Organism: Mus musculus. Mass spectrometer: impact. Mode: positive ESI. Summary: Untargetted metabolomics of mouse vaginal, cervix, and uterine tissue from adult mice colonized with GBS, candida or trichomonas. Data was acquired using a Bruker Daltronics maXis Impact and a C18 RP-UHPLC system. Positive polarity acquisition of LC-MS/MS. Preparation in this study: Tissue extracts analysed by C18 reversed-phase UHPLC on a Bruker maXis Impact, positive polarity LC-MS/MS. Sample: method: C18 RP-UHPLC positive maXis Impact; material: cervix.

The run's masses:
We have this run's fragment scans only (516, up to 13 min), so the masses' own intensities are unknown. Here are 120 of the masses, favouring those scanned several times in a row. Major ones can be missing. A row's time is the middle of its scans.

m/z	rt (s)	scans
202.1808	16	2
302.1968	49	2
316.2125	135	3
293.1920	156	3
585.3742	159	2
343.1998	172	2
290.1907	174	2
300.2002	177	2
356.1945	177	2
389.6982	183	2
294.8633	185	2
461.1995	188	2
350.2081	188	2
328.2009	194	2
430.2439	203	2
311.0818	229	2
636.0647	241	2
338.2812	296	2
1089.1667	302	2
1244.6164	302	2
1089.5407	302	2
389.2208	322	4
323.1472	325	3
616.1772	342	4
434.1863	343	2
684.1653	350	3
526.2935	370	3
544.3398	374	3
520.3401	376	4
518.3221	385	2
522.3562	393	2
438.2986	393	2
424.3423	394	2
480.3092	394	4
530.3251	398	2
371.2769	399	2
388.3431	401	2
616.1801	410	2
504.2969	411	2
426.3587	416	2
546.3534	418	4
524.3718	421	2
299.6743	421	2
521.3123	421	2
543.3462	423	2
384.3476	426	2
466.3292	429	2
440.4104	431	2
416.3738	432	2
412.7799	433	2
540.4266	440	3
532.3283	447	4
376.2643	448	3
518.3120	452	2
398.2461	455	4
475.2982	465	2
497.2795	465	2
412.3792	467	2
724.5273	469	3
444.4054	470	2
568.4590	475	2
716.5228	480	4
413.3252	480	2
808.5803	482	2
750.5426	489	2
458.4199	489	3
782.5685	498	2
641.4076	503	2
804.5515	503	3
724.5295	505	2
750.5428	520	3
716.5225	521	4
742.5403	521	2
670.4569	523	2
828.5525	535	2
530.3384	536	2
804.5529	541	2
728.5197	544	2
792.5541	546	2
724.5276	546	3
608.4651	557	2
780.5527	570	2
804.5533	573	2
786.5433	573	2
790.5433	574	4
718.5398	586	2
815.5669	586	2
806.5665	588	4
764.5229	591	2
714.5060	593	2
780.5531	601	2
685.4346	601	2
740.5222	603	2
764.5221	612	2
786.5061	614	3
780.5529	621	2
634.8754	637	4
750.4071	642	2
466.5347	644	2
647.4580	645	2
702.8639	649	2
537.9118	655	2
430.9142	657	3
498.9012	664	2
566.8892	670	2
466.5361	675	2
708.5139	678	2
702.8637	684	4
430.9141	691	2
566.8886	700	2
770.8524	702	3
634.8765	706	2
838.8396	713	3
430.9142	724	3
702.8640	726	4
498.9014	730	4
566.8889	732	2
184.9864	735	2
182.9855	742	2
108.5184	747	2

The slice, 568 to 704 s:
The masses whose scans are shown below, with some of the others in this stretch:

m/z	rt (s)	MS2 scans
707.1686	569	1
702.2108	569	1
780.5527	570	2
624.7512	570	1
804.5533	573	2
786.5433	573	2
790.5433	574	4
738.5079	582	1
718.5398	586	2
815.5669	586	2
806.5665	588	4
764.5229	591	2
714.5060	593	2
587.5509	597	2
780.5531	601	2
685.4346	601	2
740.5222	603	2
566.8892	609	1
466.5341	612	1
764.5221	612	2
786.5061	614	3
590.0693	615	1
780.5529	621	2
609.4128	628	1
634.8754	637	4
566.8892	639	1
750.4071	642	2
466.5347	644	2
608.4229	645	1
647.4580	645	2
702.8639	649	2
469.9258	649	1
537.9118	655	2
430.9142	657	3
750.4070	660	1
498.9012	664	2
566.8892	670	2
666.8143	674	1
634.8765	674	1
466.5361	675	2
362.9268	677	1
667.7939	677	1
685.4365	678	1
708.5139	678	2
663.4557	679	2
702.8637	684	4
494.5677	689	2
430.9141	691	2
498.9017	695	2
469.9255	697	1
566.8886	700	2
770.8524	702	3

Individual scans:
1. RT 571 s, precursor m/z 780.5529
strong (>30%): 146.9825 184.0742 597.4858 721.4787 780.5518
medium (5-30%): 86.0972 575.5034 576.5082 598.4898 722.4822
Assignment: Ion formula probably C42H80NNaO8P+. Class: Glycerophospholipids.
Fragment ions:
780.5518 = C42H80NNaO8P+ (precursor)
721.4787 = C39H71NaO8P+
146.9825 = C2H5NaO4P+
86.0972 = C5H12N+

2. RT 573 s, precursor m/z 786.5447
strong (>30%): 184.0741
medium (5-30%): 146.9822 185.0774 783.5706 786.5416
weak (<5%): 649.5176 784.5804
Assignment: Ion formula probably C46H77NO7P+.
Fragment ions:
786.5416 = C46H77NO7P+ (precursor)
184.0741 = C5H15NO4P+

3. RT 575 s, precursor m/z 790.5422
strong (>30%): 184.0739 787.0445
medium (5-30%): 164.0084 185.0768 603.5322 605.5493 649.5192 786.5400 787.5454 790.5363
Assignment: Ion formula probably C45H77NO8P+. A better scan would help confirm this.

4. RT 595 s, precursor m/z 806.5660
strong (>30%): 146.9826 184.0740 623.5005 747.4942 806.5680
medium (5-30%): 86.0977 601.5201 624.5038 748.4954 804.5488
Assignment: Ion formula probably C44H82NNaO8P+. Class: Glycerophospholipids.
Fragment ions:
806.5680 = C44H82NNaO8P+ (precursor)
747.4942 = C41H73NaO8P+
146.9826 = C2H5NaO4P+
86.0977 = C5H12N+

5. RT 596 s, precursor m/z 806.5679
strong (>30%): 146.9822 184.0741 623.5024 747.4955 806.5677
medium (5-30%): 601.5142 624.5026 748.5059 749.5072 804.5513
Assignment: Mass differences fit C3H9N to 747.4955. No confident formula. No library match. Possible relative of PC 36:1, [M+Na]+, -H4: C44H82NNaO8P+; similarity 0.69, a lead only.

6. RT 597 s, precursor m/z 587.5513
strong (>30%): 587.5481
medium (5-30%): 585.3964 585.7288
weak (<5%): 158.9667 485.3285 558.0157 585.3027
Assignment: Ion formula C36H72N2NaO2+; adduct and structure open. Another ion of the same compound would help confirm this.

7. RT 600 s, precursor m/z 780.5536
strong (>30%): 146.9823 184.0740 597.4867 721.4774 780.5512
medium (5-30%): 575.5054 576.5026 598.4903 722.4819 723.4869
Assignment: Ion formula probably C42H80NNaO8P+. Class: Glycerophospholipids.
Fragment ions:
780.5512 = C42H80NNaO8P+ (precursor)
576.5026 = C36H66NO4+
146.9823 = C2H5NaO4P+

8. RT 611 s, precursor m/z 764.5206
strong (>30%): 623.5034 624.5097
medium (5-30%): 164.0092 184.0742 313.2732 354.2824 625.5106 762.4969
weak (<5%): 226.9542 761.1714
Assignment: Ion formula C43H75NO8P+; adduct and structure open.

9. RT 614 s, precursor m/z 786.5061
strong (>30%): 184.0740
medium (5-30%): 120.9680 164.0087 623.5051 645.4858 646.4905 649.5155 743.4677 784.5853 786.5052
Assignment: Ion formula probably C43H74NNaO8P+. Class: Glycerophospholipids.
Fragment ions:
786.5052 = C43H74NNaO8P+ (precursor)
743.4677 = C41H69NaO8P+
164.0087 = C2H8NNaO4P+

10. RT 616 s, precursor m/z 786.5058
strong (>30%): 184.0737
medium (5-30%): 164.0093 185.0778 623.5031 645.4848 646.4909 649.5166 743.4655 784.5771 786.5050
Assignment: Ion formula probably C43H74NNaO8P+. Class: Glycerophospholipids.
Fragment ions:
786.5050 = C43H74NNaO8P+ (precursor)
743.4655 = C41H69NaO8P+
649.5166 = C41H70NaO4+
164.0093 = C2H8NNaO4P+

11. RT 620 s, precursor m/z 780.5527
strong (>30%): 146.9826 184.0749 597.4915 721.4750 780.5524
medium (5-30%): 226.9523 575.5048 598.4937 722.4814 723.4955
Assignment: Ion formula probably C42H80NNaO8P+. Class: Glycerophospholipids.
Fragment ions:
780.5524 = C42H80NNaO8P+ (precursor)
723.4955 = C39H73NaO8P+
597.4915 = C39H65O4+
146.9826 = C2H5NaO4P+

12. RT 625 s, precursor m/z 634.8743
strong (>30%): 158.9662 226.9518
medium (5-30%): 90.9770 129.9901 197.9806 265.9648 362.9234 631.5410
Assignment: Likely salt cluster ion.

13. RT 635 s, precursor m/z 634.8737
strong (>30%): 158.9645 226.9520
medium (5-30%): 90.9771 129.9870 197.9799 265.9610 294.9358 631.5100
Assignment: Likely salt cluster ion.

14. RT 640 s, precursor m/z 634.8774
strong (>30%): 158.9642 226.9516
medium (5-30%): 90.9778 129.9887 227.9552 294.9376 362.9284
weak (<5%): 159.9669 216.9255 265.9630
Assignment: Likely salt cluster ion.

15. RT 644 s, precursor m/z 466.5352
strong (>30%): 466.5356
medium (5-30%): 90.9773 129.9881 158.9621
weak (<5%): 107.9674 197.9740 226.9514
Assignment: Likely inorganic or metal-containing ion.

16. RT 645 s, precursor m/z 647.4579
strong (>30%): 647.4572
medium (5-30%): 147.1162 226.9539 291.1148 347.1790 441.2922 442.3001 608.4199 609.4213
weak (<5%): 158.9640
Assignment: No confident formula. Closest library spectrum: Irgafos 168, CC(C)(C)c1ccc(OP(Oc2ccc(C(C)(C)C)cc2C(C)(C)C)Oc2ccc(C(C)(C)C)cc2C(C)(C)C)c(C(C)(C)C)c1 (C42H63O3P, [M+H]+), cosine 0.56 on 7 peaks; too weak to name it.

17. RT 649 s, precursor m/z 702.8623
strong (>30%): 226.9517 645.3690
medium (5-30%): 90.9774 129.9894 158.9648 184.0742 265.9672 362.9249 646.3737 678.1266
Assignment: Likely salt cluster ion.

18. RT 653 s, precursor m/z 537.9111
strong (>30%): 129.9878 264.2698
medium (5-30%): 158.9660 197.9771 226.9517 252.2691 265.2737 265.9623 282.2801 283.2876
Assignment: Likely inorganic or metal-containing ion. A better scan would help confirm this.

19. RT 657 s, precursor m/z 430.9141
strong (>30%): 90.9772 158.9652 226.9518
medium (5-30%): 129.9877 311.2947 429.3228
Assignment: Likely salt cluster ion.

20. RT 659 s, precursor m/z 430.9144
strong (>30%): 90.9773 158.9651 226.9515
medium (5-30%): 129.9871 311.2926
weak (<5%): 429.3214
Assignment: Likely salt cluster ion.

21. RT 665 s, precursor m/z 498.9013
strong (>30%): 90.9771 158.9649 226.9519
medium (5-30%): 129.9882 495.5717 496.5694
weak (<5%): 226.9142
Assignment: Likely salt cluster ion.

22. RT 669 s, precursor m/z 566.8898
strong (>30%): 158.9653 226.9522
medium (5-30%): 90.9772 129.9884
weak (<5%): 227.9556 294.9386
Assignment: Likely salt cluster ion.

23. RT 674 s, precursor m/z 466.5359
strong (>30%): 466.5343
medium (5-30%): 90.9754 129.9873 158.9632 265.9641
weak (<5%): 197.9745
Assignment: Likely inorganic or metal-containing ion.

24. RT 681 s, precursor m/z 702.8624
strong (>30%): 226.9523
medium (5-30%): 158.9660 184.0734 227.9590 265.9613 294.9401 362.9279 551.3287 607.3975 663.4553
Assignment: Likely salt cluster ion. A better scan would help confirm this.

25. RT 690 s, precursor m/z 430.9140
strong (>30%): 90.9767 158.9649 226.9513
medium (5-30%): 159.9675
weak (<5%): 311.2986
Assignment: Likely salt cluster ion.

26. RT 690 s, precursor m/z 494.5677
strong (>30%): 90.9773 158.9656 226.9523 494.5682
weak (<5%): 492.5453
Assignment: Likely inorganic or metal-containing ion. A better scan would help confirm this.

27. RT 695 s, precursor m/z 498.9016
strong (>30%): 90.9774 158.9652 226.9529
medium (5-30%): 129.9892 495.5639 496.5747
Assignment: Likely salt cluster ion.

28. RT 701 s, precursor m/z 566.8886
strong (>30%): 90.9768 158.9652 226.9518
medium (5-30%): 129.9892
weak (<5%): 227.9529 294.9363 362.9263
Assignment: Likely salt cluster ion.

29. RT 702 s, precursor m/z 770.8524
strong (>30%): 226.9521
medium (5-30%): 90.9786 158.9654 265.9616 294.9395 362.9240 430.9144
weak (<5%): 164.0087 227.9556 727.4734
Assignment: Likely salt cluster ion. A better scan would help confirm this.

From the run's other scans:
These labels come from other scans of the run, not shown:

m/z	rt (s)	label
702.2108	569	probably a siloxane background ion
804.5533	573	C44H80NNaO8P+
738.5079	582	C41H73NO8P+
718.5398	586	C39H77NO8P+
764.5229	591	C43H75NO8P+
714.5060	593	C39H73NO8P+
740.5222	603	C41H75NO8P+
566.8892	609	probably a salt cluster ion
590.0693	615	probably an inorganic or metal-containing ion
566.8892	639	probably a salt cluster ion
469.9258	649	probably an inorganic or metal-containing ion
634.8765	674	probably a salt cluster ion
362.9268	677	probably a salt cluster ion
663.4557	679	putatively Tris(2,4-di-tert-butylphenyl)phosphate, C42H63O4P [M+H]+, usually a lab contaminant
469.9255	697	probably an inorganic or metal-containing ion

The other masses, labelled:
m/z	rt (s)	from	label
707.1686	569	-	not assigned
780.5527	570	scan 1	tentatively C42H80NNaO8P+
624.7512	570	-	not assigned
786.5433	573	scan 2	tentatively C46H77NO7P+
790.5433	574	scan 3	tentatively C45H77NO8P+
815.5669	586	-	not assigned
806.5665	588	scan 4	tentatively C44H82NNaO8P+
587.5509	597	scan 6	probably C36H72N2NaO2+
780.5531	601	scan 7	tentatively C42H80NNaO8P+
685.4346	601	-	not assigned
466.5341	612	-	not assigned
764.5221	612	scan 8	probably C43H75NO8P+
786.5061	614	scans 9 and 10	tentatively C43H74NNaO8P+
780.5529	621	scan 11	tentatively C42H80NNaO8P+
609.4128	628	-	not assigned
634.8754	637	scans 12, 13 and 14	probably a salt cluster ion
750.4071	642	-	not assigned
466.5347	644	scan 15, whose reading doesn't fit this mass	not assigned
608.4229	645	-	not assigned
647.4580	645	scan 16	not assigned
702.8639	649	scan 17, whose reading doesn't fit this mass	not assigned
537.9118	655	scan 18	probably an inorganic or metal-containing ion
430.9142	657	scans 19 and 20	probably a salt cluster ion
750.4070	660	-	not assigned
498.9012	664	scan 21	probably a salt cluster ion
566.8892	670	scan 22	probably a salt cluster ion
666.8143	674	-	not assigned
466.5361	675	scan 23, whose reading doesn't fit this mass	not assigned
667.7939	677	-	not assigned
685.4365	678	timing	probably [M+Na]+ of the molecule that gives 663.4557 (putatively Tris(2,4-di-tert-butylphenyl)phosphate), usually a lab contaminant
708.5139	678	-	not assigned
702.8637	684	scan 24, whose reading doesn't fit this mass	not assigned
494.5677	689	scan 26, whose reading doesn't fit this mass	not assigned
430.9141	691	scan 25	probably a salt cluster ion
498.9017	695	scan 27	probably a salt cluster ion
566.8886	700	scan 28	probably a salt cluster ion
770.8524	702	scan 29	probably a salt cluster ion

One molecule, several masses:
- At 679 s, 2 masses probably come from one molecule, putatively Tris(2,4-di-tert-butylphenyl)phosphate (C42H63O4P), usually a lab contaminant: 663.4557 [M+H]+ and 685.4365 [M+Na]+.